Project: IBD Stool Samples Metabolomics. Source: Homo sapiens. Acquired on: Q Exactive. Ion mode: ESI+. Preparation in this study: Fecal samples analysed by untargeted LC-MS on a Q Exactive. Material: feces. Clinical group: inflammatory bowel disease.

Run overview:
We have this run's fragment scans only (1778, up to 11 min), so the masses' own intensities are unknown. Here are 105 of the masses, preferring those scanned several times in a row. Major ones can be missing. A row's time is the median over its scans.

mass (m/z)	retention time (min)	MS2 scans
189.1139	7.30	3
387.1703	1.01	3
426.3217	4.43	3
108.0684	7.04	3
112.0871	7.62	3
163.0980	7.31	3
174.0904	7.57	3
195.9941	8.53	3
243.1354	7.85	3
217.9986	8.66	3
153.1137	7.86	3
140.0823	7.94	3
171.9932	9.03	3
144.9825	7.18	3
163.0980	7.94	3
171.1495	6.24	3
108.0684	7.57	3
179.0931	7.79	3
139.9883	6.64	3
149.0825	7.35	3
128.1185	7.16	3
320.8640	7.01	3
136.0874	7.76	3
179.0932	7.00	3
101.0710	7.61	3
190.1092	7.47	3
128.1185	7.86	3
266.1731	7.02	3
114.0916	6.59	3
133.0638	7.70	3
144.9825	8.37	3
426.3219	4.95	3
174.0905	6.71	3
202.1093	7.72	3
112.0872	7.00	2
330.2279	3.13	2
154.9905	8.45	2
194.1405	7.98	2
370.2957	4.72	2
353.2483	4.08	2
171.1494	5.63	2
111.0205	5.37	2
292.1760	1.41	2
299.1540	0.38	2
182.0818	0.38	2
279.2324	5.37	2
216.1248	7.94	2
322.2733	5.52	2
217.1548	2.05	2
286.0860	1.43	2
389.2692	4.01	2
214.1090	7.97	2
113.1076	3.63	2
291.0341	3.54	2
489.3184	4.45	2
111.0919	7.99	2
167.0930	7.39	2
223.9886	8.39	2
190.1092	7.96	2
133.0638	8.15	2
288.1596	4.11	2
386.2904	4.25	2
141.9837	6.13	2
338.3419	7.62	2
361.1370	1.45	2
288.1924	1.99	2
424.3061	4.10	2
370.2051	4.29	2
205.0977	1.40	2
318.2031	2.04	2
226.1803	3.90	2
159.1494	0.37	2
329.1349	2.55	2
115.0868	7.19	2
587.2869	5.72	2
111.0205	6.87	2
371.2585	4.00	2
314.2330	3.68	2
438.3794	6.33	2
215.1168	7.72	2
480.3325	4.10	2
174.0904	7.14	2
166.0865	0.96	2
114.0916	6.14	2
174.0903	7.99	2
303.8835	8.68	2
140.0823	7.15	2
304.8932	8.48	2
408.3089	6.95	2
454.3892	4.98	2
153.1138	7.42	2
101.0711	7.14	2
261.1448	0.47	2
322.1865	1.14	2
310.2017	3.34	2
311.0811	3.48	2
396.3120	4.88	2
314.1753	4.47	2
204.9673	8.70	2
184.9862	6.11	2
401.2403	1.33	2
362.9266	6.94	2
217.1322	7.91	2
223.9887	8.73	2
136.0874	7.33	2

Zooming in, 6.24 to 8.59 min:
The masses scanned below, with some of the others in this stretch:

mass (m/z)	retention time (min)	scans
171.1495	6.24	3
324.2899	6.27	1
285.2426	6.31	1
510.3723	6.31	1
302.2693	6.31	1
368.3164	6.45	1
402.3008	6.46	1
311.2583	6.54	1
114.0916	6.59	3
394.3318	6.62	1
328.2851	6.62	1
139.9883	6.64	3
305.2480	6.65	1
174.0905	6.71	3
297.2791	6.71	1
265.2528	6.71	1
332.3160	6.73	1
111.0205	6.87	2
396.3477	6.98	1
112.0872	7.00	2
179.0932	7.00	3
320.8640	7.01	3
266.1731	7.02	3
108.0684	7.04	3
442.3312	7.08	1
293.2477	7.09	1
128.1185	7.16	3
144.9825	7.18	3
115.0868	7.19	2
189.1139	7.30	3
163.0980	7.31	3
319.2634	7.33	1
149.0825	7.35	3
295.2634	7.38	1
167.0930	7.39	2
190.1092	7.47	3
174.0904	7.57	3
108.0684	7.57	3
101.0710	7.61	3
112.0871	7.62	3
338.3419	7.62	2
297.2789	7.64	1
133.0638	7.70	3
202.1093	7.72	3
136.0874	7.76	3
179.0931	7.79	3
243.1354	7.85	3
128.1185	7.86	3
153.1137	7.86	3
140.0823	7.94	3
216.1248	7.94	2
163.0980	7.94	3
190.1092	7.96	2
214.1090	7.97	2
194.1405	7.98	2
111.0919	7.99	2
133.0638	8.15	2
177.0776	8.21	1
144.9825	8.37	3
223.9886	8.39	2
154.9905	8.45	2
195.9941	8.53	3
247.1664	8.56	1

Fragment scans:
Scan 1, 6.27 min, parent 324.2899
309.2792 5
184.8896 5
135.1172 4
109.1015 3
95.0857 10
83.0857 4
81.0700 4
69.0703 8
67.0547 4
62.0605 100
[M+H]+ of NAE 18:2, C20H37NO2.
Assigned peaks:
  95.0857: C7H11+
  83.0857: C6H11+
  81.0700: C6H9+
  69.0703: C5H9+
  62.0605: C2H8NO+

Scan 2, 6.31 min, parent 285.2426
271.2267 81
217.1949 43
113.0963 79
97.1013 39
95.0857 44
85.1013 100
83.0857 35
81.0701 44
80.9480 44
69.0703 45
Ion C17H33O3+, likely [M+H]+ of C17H32O3; structure open.
Assigned peaks:
  271.2267: C16H31O3+
  217.1949: C16H25+
  113.0963: C7H13O+
  97.1013: C7H13+
  95.0857: C7H11+
  85.1013: C6H13+
  83.0857: C6H11+
  81.0701: C6H9+
  69.0703: C5H9+
Chance of each structure for C17H32O3 [M+H]+:
  methyl 12-oxohexadecanoate, CCCCC(=O)CCCCCCCCCCC(=O)OC 0.10
  methyl 11-oxohexadecanoate, CCCCCC(=O)CCCCCCCCCC(=O)OC 0.03
  something else 0.87

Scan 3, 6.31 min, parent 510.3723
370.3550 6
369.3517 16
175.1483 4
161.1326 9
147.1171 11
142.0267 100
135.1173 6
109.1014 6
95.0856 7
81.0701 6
C29H52NO4P, [M+H]+, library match (level 2). SMILES CC(C)CCCC(C)C1CCC2C3CC=C4CC(OP(=O)(O)OCCN)CCC4(C)C3CCC12C.
Assigned peaks:
  369.3517: C27H45+ from *C1CCC2(C)C(=CCC3C2CCC2(C)C(C(C)CCCC(C)C)CCC32)C1
  175.1483: C13H19+
  161.1326: C12H17+
  147.1171: C11H15+
  142.0267: C2H9NO4P+
  135.1173: C10H15+
  109.1014: C8H13+
  95.0856: C7H11+
  81.0701: C6H9+

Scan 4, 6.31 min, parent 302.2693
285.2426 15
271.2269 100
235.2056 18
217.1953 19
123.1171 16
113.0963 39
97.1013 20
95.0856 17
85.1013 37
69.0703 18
Comes out with scan 2, and the two masses fit one molecule, C17H32O3, as [M+H]+ there and [M+NH4]+ here. That would make the ion C17H36NO3+.
Assigned peaks:
  285.2426: C17H33O3+
  271.2269: C16H31O3+
  235.2056: C16H27O+
  217.1953: C16H25+
  123.1171: C9H15+
  113.0963: C7H13O+
  97.1013: C7H13+
  95.0856: C7H11+
  85.1013: C6H13+
  69.0703: C5H9+

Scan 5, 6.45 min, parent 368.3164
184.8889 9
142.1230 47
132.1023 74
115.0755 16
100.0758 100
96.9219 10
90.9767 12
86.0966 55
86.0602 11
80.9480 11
Ion C22H42NO3+, likely [M+H]+ of C22H41NO3; structure open. Likely class: Carboxylic acids and derivatives.
Assigned peaks:
  142.1230: C8H16NO+
  132.1023: C6H14NO2+
  115.0755: C6H11O2+
  100.0758: C5H10NO+
  86.0966: C5H12N+
  86.0602: C4H8NO+

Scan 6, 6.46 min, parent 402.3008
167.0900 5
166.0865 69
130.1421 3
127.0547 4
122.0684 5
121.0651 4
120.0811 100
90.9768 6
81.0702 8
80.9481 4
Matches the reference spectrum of FA 16:1 amide of phenylalanine: C25H39NO3, ion [M+H]+.
Assigned peaks:
  166.0865: C9H12NO2+
  120.0811: C8H10N+
  81.0702: C6H9+

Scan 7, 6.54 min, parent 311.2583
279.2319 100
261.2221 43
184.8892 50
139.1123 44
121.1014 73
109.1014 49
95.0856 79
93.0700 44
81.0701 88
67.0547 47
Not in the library, but it fragments like FA 18:2;O offset by +14.0157 = +CH2. 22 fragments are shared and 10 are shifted. Ion C19H35O3+, neutral C19H34O3. The link is tentative.
Assigned peaks:
  279.2319: C18H31O2+
  261.2221: C18H29O+
  139.1123: C9H15O+
  121.1014: C9H13+
  109.1014: C8H13+
  95.0856: C7H11+
  93.0700: C7H9+
  81.0701: C6H9+
  67.0547: C5H7+

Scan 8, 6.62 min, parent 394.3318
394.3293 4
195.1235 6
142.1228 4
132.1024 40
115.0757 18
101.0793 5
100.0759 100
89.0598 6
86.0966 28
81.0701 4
Probably FA 18:2 amide of leucine, C24H43NO3, as [M+H]+.
Assigned peaks:
  394.3293: precursor
  142.1228: C8H16NO+
  132.1024: C6H14NO2+
  115.0757: C6H11O2+
  100.0759: C5H10NO+
  86.0966: C5H12N+

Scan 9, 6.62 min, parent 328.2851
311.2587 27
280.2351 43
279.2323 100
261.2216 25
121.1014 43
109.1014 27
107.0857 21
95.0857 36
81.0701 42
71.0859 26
Tentatively the lipid FA 18:2;O methyl ester (C19H34O3, [M+NH4]+).
Assigned peaks:
  311.2587: C19H35O3+
  279.2323: C18H31O2+
  261.2216: C18H29O+
  121.1014: C9H13+
  109.1014: C8H13+
  107.0857: C8H11+
  95.0857: C7H11+
  81.0701: C6H9+
  71.0859: C5H11+

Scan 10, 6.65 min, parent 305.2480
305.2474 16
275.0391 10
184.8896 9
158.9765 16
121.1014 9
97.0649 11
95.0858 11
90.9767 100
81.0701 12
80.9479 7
The ion is C20H33O2+. Some main peaks are unassigned, so the spectrum may be mixed.

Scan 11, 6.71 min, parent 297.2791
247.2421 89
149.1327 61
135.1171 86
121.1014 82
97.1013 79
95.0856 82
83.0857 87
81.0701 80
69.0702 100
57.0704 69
The ion is C19H37O2+. Likely class: Fatty Acyls.
Assigned peaks:
  247.2421: C18H31+
  149.1327: C11H17+
  135.1171: C10H15+
  121.1014: C9H13+
  97.1013: C7H13+
  95.0856: C7H11+
  83.0857: C6H11+
  81.0701: C6H9+
  69.0702: C5H9+
  57.0704: C4H9+

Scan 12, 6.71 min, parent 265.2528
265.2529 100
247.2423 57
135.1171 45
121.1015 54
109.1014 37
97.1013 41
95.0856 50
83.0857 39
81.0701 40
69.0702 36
The ion is C18H33O+. Likely class: Fatty Acyls.
Assigned peaks:
  265.2529: precursor
  247.2423: C18H31+
  135.1171: C10H15+
  121.1015: C9H13+
  109.1014: C8H13+
  97.1013: C7H13+
  95.0856: C7H11+
  83.0857: C6H11+
  81.0701: C6H9+
  69.0702: C5H9+

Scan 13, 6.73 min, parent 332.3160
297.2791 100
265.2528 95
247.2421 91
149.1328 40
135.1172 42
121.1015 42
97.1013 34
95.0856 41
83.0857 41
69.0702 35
Ion C19H42NO3+, likely [M+NH4]+ of C19H38O3; structure open. Likely class: Fatty Acyls.
Assigned peaks:
  297.2791: C19H37O2+
  265.2528: C18H33O+
  247.2421: C18H31+
  149.1328: C11H17+
  135.1172: C10H15+
  121.1015: C9H13+
  97.1013: C7H13+
  95.0856: C7H11+
  83.0857: C6H11+
  69.0702: C5H9+
Chance of each structure for C19H38O3 [M+NH4]+:
  Methyl 12-hydroxyoctadecanoate, CCCCCCC(O)CCCCCCCCCCC(=O)OC 0.14
  methyl 10-hydroxyoctadecanoate, CCCCCCCCC(O)CCCCCCCCC(=O)OC 0.10
  methyl (9R)-9-hydroxyoctadecanoate, CCCCCCCCCC(O)CCCCCCCC(=O)OC 0.08
  methyl 11-hydroxyoctadecanoate, CCCCCCCC(O)CCCCCCCCCC(=O)OC 0.07
  methyl 13-hydroxyoctadecanoate, CCCCCC(O)CCCCCCCCCCCC(=O)OC 0.03
  something else 0.58

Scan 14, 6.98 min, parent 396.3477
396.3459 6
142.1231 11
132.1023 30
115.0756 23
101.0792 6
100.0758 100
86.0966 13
Tentatively the lipid FA 18:1 amide of leucine (C24H45NO3, [M+H]+).
Assigned peaks:
  396.3459: precursor
  142.1231: C8H16NO+
  132.1023: C6H14NO2+
  115.0756: C6H11O2+
  100.0758: C5H10NO+
  86.0966: C5H12N+

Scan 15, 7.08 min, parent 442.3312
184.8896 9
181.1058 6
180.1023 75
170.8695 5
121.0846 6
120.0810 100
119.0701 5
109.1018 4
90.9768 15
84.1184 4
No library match. Formula candidates: C28H44NO3+ 0.61. Top candidate: [M+H]+ of C28H43NO3. Under C28H44NO3+: peaks explained: 180.1023 C10H14NO2+, 120.0810 C8H10N+, 119.0701 C5H11O3+, 109.1018 C8H13+.

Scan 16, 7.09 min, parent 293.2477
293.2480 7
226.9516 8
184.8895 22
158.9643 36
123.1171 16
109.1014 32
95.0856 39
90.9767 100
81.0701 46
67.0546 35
The ion is C19H33O2+.
Assigned peaks:
  293.2480: precursor
  123.1171: C9H15+
  109.1014: C8H13+
  95.0856: C7H11+
  81.0701: C6H9+
  67.0546: C5H7+

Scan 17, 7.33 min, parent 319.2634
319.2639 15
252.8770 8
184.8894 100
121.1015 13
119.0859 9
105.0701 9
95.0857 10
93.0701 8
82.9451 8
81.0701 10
The ion is C21H35O2+. Some main peaks are unassigned, so the spectrum may be mixed.

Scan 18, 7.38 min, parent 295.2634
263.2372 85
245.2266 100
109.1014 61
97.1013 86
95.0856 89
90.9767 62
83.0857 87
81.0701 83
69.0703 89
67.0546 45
Tentatively the lipid FA 18:1;O methyl ester (C19H36O3, [M+H-H2O]+).
Assigned peaks:
  263.2372: C18H31O+
  245.2266: C18H29+
  109.1014: C8H13+
  97.1013: C7H13+
  95.0856: C7H11+
  83.0857: C6H11+
  81.0701: C6H9+
  69.0703: C5H9+
  67.0546: C5H7+

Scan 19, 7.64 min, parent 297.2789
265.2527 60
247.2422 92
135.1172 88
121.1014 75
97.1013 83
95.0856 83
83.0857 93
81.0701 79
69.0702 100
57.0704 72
Tentatively the lipid FA 18:1 methyl ester (C19H36O2, [M+H]+).
Assigned peaks:
  265.2527: C18H33O+
  247.2422: C18H31+
  135.1172: C10H15+
  121.1014: C9H13+
  97.1013: C7H13+
  95.0856: C7H11+
  83.0857: C6H11+
  81.0701: C6H9+
  69.0702: C5H9+
  57.0704: C4H9+

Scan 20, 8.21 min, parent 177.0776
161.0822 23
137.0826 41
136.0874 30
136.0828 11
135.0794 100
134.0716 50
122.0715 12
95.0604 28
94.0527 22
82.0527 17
Best ion formula, uncertain: C8H9N4O+.
Assigned peaks:
  135.0794: C7H9N3+•
  134.0716: C7H8N3+
  122.0715: C6H8N3+
  95.0604: C5H7N2+
  94.0527: C5H6N2+•

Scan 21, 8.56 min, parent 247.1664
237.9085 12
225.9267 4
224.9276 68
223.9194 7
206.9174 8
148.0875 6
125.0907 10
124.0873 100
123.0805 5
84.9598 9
Possibly a dimer of the ion at 124.0873. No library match. No formula scored well. Fragments with one fitting formula: 148.0875 C8H10N3+, 124.0873 C6H10N3+.

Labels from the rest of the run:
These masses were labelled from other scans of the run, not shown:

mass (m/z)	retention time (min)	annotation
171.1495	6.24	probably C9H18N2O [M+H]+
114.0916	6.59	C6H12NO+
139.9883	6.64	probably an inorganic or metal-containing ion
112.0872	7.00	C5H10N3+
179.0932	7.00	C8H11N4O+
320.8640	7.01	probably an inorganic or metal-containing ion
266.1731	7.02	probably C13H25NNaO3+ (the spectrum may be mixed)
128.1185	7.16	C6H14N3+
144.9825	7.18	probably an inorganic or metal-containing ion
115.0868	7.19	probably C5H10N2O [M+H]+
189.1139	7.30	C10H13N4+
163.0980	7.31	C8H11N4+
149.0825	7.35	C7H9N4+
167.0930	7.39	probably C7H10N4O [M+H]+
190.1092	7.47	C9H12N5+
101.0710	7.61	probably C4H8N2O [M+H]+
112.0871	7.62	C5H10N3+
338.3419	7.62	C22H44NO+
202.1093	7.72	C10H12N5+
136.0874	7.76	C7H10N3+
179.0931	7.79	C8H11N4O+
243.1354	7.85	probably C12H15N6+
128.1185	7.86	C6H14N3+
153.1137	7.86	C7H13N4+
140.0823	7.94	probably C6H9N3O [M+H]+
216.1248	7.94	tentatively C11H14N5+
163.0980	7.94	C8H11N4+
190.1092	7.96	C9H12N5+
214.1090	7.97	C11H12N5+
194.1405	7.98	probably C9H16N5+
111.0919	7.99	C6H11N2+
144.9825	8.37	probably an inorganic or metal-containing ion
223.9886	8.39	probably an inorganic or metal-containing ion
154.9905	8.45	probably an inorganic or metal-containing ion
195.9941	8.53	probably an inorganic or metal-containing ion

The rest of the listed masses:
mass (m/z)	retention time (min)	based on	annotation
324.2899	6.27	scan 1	NAE 18:2, C20H37NO2 [M+H]+
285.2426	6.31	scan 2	probably C17H32O3 [M+H]+
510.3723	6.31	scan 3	putatively CC(C)CCCC(C)C1CCC2C3CC=C4CC(OP(=O)(O)OCCN)CCC4(C)C3CCC12C, C29H52NO4P [M+H]+
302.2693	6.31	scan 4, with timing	probably [M+NH4]+ of the molecule that gives 285.2426 (C17H32O3)
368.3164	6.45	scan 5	probably C22H41NO3 [M+H]+
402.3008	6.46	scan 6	putatively FA 16:1 amide of phenylalanine, C25H39NO3 [M+H]+
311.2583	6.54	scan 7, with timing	probably [M+H]+ of the molecule that gives 328.2851 (tentatively FA 18:2;O methyl ester)
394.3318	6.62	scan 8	likely FA 18:2 amide of leucine, C24H43NO3 [M+H]+
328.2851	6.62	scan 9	tentatively FA 18:2;O methyl ester, C19H34O3 [M+NH4]+
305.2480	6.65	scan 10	probably C20H33O2+ (the spectrum may be mixed)
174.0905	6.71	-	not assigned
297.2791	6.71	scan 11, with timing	probably [M+H-H2O]+ of the molecule that gives 332.3160 (C19H38O3)
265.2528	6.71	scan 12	C18H33O+
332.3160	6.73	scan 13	probably C19H38O3 [M+NH4]+
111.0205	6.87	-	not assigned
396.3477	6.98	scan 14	tentatively FA 18:1 amide of leucine, C24H45NO3 [M+H]+
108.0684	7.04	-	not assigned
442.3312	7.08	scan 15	not assigned
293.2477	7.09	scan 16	C19H33O2+
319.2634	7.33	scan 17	probably C21H35O2+ (the spectrum may be mixed)
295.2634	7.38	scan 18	tentatively FA 18:1;O methyl ester, C19H36O3 [M+H-H2O]+
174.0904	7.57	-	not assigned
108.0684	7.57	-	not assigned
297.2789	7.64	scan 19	tentatively FA 18:1 methyl ester, C19H36O2 [M+H]+
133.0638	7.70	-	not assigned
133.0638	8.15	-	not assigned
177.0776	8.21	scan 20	tentatively C8H9N4O+
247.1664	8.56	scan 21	not assigned

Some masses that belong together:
- At 6.31 min, 2 masses probably come from one molecule, C17H32O3: 285.2426 [M+H]+ and 302.2693 [M+NH4]+.
- At 6.62 min, 2 masses probably come from one molecule, tentatively FA 18:2;O methyl ester (C19H34O3): 328.2851 [M+NH4]+ and 311.2583 [M+H]+.
- At 6.73 min, 2 masses probably come from one molecule, C19H38O3: 332.3160 [M+NH4]+ and 297.2791 [M+H-H2O]+.